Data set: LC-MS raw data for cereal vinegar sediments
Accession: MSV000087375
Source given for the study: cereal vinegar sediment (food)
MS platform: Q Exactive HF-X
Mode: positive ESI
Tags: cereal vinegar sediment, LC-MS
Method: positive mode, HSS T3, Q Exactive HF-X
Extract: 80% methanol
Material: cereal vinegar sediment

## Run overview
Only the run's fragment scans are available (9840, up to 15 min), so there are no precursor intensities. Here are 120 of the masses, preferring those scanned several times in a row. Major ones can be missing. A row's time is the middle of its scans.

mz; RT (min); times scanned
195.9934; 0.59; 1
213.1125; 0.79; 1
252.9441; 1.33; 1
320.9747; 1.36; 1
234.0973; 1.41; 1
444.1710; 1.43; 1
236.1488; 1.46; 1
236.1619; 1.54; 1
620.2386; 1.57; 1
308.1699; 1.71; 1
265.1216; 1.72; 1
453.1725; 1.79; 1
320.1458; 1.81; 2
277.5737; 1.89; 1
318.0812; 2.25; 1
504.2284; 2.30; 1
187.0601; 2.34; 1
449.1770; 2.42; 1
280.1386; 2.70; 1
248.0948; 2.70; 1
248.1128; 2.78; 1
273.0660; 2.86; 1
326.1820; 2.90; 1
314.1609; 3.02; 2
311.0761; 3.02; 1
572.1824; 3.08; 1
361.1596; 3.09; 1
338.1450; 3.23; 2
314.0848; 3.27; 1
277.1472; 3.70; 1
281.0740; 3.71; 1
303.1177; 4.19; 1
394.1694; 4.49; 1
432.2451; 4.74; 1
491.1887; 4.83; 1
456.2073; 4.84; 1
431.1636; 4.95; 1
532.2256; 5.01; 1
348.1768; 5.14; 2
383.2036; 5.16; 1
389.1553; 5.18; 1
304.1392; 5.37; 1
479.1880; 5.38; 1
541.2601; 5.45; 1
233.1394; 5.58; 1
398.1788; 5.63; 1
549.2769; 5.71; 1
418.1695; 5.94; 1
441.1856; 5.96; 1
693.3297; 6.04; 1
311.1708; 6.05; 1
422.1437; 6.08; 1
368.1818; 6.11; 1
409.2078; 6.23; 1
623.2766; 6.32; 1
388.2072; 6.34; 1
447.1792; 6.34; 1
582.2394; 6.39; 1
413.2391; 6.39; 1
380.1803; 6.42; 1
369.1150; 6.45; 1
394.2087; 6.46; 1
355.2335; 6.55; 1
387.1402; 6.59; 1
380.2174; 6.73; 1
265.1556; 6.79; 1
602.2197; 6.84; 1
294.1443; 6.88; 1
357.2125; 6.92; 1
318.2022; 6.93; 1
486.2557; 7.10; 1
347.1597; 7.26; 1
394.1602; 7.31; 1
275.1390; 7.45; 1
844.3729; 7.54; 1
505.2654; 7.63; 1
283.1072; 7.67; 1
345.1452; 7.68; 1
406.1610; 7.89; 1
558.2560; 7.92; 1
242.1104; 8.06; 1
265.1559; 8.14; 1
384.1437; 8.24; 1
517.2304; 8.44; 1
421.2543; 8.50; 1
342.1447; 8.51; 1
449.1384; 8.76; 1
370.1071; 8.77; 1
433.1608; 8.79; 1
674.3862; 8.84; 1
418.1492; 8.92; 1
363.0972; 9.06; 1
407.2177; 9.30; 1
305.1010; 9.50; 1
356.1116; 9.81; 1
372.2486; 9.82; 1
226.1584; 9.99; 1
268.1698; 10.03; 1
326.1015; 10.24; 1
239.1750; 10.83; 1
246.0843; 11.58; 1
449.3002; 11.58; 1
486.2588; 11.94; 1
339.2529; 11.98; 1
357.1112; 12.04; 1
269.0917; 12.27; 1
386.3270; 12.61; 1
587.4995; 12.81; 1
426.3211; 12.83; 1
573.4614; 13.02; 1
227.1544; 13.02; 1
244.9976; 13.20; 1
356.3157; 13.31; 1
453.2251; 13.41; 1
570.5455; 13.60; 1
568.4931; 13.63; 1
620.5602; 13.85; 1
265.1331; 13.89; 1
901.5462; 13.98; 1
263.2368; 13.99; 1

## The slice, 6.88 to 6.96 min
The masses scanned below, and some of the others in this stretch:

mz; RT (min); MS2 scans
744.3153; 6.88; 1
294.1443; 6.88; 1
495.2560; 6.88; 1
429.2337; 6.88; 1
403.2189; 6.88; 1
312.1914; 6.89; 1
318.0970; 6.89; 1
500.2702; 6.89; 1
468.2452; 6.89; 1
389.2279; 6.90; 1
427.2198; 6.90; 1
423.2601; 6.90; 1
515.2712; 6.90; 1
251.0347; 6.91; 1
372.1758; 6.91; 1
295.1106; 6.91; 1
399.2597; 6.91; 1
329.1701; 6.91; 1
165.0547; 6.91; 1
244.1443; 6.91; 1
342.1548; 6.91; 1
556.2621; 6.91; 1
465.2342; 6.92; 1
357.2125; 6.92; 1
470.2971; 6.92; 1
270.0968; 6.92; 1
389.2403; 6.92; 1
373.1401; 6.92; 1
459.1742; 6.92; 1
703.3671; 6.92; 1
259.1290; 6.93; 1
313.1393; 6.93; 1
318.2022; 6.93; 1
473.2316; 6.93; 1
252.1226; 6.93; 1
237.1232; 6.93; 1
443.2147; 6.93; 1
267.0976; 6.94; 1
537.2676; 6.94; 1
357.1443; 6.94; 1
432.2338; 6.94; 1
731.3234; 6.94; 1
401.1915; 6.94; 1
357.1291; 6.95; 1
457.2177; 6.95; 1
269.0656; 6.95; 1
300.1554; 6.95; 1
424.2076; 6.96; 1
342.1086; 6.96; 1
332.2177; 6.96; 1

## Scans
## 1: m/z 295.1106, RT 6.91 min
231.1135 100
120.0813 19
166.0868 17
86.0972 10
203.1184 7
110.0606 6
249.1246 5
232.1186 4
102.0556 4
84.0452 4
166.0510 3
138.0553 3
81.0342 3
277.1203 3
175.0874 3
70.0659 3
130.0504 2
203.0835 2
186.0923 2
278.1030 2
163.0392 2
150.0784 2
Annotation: Best ion formula, uncertain: C14H19N2O3S+. Confidence 0.72.
Peaks: 86.0972: C5H12N+; 110.0606: C6H8NO+; 120.0813: C8H10N+; 166.0868: C9H12NO2+; 203.1184: C12H15N2O+ loss of C2H4O2S; 231.1135: C13H15N2O2+ loss of CH4OS; 249.1246: C13H17N2O3+ loss of CH2S

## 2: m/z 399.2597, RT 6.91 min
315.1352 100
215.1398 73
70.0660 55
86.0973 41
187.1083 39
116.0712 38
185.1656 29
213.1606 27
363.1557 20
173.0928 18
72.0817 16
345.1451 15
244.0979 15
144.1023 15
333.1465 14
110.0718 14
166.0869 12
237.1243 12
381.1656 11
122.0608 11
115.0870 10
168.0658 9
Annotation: Best ion formula, uncertain: C19H35N4O5+. Confidence 0.51.
Peaks: 70.0660: C4H8N+; 72.0817: C4H10N+; 86.0973: C5H12N+; 110.0718: C5H8N3+; 115.0870: C5H11N2O+; 116.0712: C5H10NO2+; 122.0608: C7H8NO+; 144.1023: C7H14NO2+; 166.0869: C9H12NO2+; 168.0658: C8H10NO3+; 173.0928: C7H13N2O3+; 185.1656: C10H21N2O+; 187.1083: C8H15N2O3+; 213.1606: C11H21N2O2+; 215.1398: C10H19N2O3+; 237.1243: C12H17N2O3+

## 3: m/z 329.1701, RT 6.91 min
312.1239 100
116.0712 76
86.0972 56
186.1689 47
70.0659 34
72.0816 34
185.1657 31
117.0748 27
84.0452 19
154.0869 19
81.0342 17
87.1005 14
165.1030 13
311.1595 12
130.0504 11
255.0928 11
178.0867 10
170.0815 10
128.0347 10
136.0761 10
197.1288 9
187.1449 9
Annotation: Ion formula C15H25N2O6+; adduct and structure open. This ion alone may not settle the call. Confidence 0.92.
Peaks: 70.0659: C4H8N+; 72.0816: C4H10N+; 81.0342: C5H5O+; 84.0452: C4H6NO+; 86.0972: C5H12N+; 116.0712: C5H10NO2+; 128.0347: C5H6NO3+; 130.0504: C5H8NO3+; 136.0761: C8H10NO+; 154.0869: C8H12NO2+; 165.1030: C9H13N2O+; 170.0815: C8H12NO3+; 178.0867: C10H12NO2+; 185.1657: C10H21N2O+; 187.1449: C9H19N2O2+; 197.1288: C10H17N2O2+

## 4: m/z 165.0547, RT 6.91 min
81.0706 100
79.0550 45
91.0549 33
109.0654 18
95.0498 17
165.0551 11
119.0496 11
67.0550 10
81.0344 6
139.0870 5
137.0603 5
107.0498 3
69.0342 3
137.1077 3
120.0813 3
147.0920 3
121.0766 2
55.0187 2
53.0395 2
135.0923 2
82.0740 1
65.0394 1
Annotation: Ion formula C9H9O3+; adduct and structure open. Confidence 1.00.
Peaks: 67.0550: C5H7+ loss of C4H2O3; 79.0550: C6H7+ loss of C3H2O3; 81.0344: C5H5O+ loss of C4H4O2; 81.0706: C6H9+ loss of C3O3; 91.0549: C7H7+ loss of C2H2O3; 95.0498: C6H7O+ loss of C3H2O2; 109.0654: C7H9O+ loss of C2O2; 119.0496: C8H7O+ loss of CH2O2; 137.0603: C8H9O2+ loss of CO; 165.0551: C9H9O3+ precursor

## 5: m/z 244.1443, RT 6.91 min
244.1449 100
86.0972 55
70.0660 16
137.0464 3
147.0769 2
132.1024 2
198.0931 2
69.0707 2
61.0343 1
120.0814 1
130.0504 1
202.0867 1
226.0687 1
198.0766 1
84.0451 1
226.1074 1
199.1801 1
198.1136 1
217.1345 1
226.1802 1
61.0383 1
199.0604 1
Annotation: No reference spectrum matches. Formula candidates: C14H18N3O+ 0.57. The first would be C14H17N3O as [M+H]+. Assuming C14H18N3O+: assigned product ions: 86.0972 C5H12N+, 70.0660 C4H8N+.

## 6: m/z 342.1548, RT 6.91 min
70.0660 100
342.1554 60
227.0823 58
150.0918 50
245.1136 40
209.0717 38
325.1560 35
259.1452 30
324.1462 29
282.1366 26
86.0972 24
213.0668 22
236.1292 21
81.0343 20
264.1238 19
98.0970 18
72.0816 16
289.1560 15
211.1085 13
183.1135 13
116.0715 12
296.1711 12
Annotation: Best ion formula, uncertain: C16H24NO7+. This ion alone may not settle the call.

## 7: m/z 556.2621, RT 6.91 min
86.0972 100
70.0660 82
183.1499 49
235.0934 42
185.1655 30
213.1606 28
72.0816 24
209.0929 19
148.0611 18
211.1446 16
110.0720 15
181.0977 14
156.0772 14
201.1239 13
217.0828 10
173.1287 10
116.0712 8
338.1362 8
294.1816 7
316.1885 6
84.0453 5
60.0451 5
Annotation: Ion C24H38N5O10+, likely [M+H]+ of C24H37N5O10; structure open. Confidence 0.84.
Peaks: 60.0451: C2H6NO+; 70.0660: C4H8N+; 72.0816: C4H10N+; 84.0453: C4H6NO+; 86.0972: C5H12N+; 110.0720: C5H8N3+; 116.0712: C5H10NO2+; 148.0611: C5H10NO4+; 156.0772: C6H10N3O2+; 173.1287: C8H17N2O2+; 181.0977: C9H13N2O2+; 183.1499: C10H19N2O+; 185.1655: C10H21N2O+; 201.1239: C9H17N2O3+; 209.0929: C10H13N2O3+; 211.1446: C11H19N2O2+; 213.1606: C11H21N2O2+; 217.0828: C8H13N2O5+; 235.0934: C8H15N2O6+; 294.1816: C15H24N3O3+; 316.1885: C14H26N3O5+; 338.1362: C15H20N3O6+

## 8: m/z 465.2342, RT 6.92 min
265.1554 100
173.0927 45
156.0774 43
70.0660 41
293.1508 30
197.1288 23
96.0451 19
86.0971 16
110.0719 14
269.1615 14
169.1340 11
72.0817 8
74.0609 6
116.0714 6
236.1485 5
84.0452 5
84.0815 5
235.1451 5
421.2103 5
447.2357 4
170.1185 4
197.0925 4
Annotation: Best ion formula, uncertain: C22H33N4O7+. Confidence 0.72.
Peaks: 70.0660: C4H8N+; 72.0817: C4H10N+; 74.0609: C3H8NO+; 84.0452: C4H6NO+; 84.0815: C5H10N+; 86.0971: C5H12N+; 96.0451: C5H6NO+; 110.0719: C5H8N3+; 116.0714: C5H10NO2+; 156.0774: C6H10N3O2+; 169.1340: C9H17N2O+; 170.1185: C9H16NO2+; 173.0927: C7H13N2O3+; 197.0925: C9H13N2O3+; 197.1288: C10H17N2O2+; 235.1451: C13H19N2O2+; 265.1554: C14H21N2O3+; 293.1508: C15H21N2O4+; 421.2103: C20H29N4O6+ loss of C2H4O

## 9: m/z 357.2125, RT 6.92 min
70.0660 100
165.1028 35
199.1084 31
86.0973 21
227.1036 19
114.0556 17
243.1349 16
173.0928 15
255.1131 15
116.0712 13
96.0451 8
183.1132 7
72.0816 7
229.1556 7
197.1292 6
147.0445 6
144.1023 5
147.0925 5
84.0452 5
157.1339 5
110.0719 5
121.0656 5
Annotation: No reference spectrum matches. Formula candidates: C16H29N4O5+ 0.09. Low-mass fragments fit 173.0928 C7H13N2O3+, 165.1028 C9H13N2O+, 147.0925 C9H11N2+, 144.1023 C7H14NO2+, 116.0712 C5H10NO2+, 114.0556 C5H8NO2+, 96.0451 C5H6NO+, 86.0973 C5H12N+, 84.0452 C4H6NO+, 72.0816 C4H10N+, 70.0660 C4H8N+. Commonly read as 86.0973 (leucine or isoleucine immonium), 70.0660 (proline immonium), though other structures fit.

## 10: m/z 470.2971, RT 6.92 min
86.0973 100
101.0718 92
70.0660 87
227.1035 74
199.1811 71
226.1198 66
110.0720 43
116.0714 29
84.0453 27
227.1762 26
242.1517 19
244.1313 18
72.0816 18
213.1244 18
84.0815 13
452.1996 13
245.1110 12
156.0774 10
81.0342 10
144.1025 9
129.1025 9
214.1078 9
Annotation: Ion C22H40N5O6+, likely [M+H]+ of C22H39N5O6; structure open. Confidence 0.99.
Peaks: 70.0660: C4H8N+; 72.0816: C4H10N+; 81.0342: C5H5O+; 84.0453: C4H6NO+; 84.0815: C5H10N+; 86.0973: C5H12N+; 101.0718: C4H9N2O+; 110.0720: C5H8N3+; 116.0714: C5H10NO2+; 129.1025: C6H13N2O+; 144.1025: C7H14NO2+; 156.0774: C6H10N3O2+; 199.1811: C11H23N2O+; 213.1244: C10H17N2O3+; 214.1078: C10H16NO4+; 226.1198: C10H16N3O3+; 227.1035: C10H15N2O4+; 227.1762: C12H23N2O2+; 242.1517: C11H20N3O3+

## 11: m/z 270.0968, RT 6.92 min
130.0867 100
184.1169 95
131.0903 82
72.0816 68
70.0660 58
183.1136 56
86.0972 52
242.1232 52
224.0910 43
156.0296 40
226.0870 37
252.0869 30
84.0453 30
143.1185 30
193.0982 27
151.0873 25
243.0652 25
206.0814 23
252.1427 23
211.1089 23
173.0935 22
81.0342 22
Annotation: Ion formula C12H16NO6+; adduct and structure open. A better scan would help confirm this.

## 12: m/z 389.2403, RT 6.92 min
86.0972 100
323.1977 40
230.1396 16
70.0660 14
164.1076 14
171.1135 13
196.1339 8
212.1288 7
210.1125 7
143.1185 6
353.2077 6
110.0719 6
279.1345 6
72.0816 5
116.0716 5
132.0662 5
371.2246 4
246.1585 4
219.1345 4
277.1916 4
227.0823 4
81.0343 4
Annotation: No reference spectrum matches. No formula scored well. Low-mass fragments fit 171.1135 C8H15N2O2+, 164.1076 C10H14NO+, 143.1185 C7H15N2O+, 110.0719 C5H8N3+, 86.0972 C5H12N+, 72.0816 C4H10N+, 70.0660 C4H8N+. Commonly read as 86.0972 (leucine or isoleucine immonium), though other structures fit.

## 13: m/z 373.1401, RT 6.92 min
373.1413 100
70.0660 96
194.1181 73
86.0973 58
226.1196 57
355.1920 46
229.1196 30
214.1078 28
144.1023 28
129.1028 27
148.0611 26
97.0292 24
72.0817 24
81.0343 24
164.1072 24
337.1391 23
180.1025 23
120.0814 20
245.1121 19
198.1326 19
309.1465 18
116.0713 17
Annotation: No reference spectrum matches. No formula scored well. Low-mass fragments fit 148.0611 C5H10NO4+, 144.1023 C7H14NO2+, 129.1028 C6H13N2O+, 120.0814 C8H10N+, 116.0713 C5H10NO2+, 97.0292 C5H5O2+, 86.0973 C5H12N+, 81.0343 C5H5O+, 70.0660 C4H8N+. Commonly read as 120.0814 (phenylalanine immonium), 86.0973 (leucine or isoleucine immonium), 70.0660 (proline immonium), though other structures fit.

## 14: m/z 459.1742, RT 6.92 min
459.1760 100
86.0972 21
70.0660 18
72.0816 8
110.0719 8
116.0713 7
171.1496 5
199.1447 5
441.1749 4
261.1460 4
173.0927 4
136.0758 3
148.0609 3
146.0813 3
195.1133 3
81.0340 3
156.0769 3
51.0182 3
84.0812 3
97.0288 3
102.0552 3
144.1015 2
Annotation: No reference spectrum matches. No formula scored well. Low-mass fragments fit 173.0927 C7H13N2O3+, 171.1496 C9H19N2O+, 148.0609 C5H10NO4+, 146.0813 C6H12NO3+, 116.0713 C5H10NO2+, 110.0719 C5H8N3+, 102.0552 C4H8NO2+, 97.0288 C5H5O2+, 86.0972 C5H12N+, 84.0812 C5H10N+, 81.0340 C5H5O+, 72.0816 C4H10N+, 70.0660 C4H8N+. Commonly read as 110.0719 (histidine immonium), 86.0972 (leucine or isoleucine immonium), 70.0660 (proline immonium), though other structures fit.

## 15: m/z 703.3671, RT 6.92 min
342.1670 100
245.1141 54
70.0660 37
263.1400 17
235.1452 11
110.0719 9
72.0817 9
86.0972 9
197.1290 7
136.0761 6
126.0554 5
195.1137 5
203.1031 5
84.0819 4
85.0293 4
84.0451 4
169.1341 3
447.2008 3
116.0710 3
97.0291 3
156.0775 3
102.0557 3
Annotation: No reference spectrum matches. No formula scored well. Low-mass fragments fit 136.0761 C8H10NO+, 126.0554 C6H8NO2+, 110.0719 C5H8N3+, 86.0972 C5H12N+.

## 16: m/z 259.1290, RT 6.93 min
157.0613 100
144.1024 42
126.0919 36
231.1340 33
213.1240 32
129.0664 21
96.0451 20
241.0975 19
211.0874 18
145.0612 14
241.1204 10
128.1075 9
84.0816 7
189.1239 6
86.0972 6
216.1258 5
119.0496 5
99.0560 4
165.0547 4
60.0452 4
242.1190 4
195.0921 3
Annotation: Ion C11H19N2O5+, likely [M+H]+ of C11H18N2O5; structure open. Confidence 0.89. Class: Carboxylic acids and derivatives.
Peaks: 60.0452: C2H6NO+; 84.0816: C5H10N+; 86.0972: C5H12N+; 96.0451: C5H6NO+; 99.0560: C4H7N2O+; 119.0496: C8H7O+; 126.0919: C7H12NO+; 128.1075: C7H14NO+; 129.0664: C5H9N2O2+; 144.1024: C7H14NO2+; 145.0612: C5H9N2O3+; 157.0613: C6H9N2O3+; 165.0547: C9H9O3+; 189.1239: C8H17N2O3+ loss of C3H2O2; 213.1240: C10H17N2O3+ loss of CH2O2; 231.1340: C10H19N2O4+ loss of CO

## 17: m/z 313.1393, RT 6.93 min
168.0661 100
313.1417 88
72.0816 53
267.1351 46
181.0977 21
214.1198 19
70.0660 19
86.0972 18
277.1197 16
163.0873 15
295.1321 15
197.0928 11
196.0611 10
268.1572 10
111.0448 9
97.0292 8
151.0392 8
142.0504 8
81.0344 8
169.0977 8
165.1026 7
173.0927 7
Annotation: Ion formula C14H21N2O6+; adduct and structure open. Confidence 0.94.
Peaks: 70.0660: C4H8N+; 72.0816: C4H10N+; 81.0344: C5H5O+; 86.0972: C5H12N+; 97.0292: C5H5O2+; 111.0448: C6H7O2+; 142.0504: C6H8NO3+; 151.0392: C8H7O3+; 163.0873: C9H11N2O+; 165.1026: C9H13N2O+; 168.0661: C8H10NO3+; 169.0977: C8H13N2O2+; 173.0927: C7H13N2O3+; 181.0977: C9H13N2O2+; 196.0611: C9H10NO4+; 197.0928: C9H13N2O3+; 267.1351: C13H19N2O4+ loss of CH2O2; 277.1197: C14H17N2O4+ loss of 2 H2O; 313.1417: C14H21N2O6+ precursor

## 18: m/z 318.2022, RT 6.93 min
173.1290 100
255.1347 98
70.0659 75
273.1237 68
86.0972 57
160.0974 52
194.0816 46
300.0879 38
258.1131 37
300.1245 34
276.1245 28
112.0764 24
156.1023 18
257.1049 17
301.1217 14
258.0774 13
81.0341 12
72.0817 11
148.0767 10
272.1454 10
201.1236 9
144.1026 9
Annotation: Ion C14H28N3O5+, likely [M+H]+ of C14H27N3O5; structure open. A better scan would help confirm this. Confidence 0.91.
Peaks: 70.0659: C4H8N+; 72.0817: C4H10N+; 81.0341: C5H5O+; 86.0972: C5H12N+; 112.0764: C6H10NO+; 144.1026: C7H14NO2+; 148.0767: C9H10NO+; 156.1023: C8H14NO2+; 160.0974: C7H14NO3+; 173.1290: C8H17N2O2+; 201.1236: C9H17N2O3+; 255.1347: C12H19N2O4+

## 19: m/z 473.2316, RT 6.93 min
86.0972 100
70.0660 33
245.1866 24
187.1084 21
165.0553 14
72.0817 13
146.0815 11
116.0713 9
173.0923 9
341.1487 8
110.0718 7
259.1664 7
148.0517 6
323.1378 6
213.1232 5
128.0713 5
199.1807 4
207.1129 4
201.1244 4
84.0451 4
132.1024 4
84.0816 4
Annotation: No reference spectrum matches. No formula scored well. Low-mass fragments fit 173.0923 C7H13N2O3+, 146.0815 C6H12NO3+, 128.0713 C6H10NO2+, 116.0713 C5H10NO2+, 110.0718 C5H8N3+, 86.0972 C5H12N+, 70.0660 C4H8N+. Commonly read as 86.0972 (leucine or isoleucine immonium), 70.0660 (proline immonium), though other structures fit.

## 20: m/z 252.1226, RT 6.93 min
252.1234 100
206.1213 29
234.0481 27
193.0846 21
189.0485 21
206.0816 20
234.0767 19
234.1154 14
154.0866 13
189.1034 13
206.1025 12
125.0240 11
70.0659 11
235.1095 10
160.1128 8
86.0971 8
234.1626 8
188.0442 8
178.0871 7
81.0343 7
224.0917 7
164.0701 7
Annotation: Best ion formula, uncertain: C13H18NO4+.

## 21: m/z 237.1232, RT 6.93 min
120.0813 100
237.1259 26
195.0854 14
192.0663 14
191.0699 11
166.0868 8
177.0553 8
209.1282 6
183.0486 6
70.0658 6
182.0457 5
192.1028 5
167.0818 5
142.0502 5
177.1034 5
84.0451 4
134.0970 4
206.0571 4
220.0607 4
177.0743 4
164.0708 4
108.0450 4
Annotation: Ion formula C12H17N2O3+; adduct and structure open. Confidence 1.00.
Peaks: 70.0658: C4H8N+; 84.0451: C4H6NO+; 120.0813: C8H10N+; 134.0970: C9H12N+; 142.0502: C6H8NO3+ loss of C6H9N; 166.0868: C9H12NO2+ loss of C3H5NO; 167.0818: C8H11N2O2+ loss of C4H6O; 177.0553: C10H9O3+ loss of C2H8N2; 177.1034: C10H13N2O+ loss of C2H4O2; 192.0663: C10H10NO3+ loss of C2H7N; 192.1028: C11H14NO2+ loss of CH3NO; 237.1259: C12H17N2O3+ precursor

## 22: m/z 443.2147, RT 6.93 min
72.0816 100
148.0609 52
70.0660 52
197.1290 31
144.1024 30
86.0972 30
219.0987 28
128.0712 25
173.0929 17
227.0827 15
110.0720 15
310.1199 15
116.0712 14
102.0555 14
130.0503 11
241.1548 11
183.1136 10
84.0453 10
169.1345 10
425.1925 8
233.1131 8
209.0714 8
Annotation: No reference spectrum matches. No formula scored well. Low-mass fragments fit 173.0929 C7H13N2O3+, 169.1345 C9H17N2O+, 148.0609 C5H10NO4+, 144.1024 C7H14NO2+, 130.0503 C5H8NO3+, 128.0712 C6H10NO2+, 116.0712 C5H10NO2+, 110.0720 C5H8N3+, 102.0555 C4H8NO2+, 86.0972 C5H12N+, 84.0453 C4H6NO+, 72.0816 C4H10N+, 70.0660 C4H8N+. Commonly read as 86.0972 (leucine or isoleucine immonium), 70.0660 (proline immonium), though other structures fit.

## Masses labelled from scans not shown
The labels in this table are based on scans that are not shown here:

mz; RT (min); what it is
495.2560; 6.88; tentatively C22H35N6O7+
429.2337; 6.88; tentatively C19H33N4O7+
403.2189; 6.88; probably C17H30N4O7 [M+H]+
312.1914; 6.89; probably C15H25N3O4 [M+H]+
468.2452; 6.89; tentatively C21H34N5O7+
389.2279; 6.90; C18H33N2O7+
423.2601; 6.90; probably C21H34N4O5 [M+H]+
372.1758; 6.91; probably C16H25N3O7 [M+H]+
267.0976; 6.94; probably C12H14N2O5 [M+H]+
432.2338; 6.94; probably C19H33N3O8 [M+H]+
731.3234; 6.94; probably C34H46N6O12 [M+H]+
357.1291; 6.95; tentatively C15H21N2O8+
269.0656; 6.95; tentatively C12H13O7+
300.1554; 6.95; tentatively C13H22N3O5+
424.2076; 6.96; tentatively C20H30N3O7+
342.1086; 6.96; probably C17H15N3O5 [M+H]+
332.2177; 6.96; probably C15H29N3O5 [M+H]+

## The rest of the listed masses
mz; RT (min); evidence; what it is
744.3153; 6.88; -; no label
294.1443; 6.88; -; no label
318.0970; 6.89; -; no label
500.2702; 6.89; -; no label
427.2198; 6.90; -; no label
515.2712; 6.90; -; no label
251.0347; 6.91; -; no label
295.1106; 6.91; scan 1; tentatively C14H19N2O3S+
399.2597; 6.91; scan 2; tentatively C19H35N4O5+
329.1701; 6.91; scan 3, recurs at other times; probably C15H25N2O6+ (perhaps background, or a peak's tail)
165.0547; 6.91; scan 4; C9H9O3+
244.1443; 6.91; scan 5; no label
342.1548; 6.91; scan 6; tentatively C16H24NO7+
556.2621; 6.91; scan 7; probably C24H37N5O10 [M+H]+
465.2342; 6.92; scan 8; tentatively C22H33N4O7+
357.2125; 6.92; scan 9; no label
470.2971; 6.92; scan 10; probably C22H39N5O6 [M+H]+
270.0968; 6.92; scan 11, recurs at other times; probably C12H16NO6+ (perhaps background, or a peak's tail)
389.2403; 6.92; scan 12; no label
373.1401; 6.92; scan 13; no label
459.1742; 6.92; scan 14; no label
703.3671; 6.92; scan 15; no label
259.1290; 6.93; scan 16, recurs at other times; probably C11H18N2O5 [M+H]+ (perhaps background, or a peak's tail)
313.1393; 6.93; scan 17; C14H21N2O6+
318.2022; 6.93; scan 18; probably C14H27N3O5 [M+H]+
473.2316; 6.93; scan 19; no label
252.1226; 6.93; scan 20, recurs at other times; tentatively C13H18NO4+ (perhaps background, or a peak's tail)
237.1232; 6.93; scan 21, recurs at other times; C12H17N2O3+ (perhaps background, or a peak's tail)
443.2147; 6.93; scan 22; no label
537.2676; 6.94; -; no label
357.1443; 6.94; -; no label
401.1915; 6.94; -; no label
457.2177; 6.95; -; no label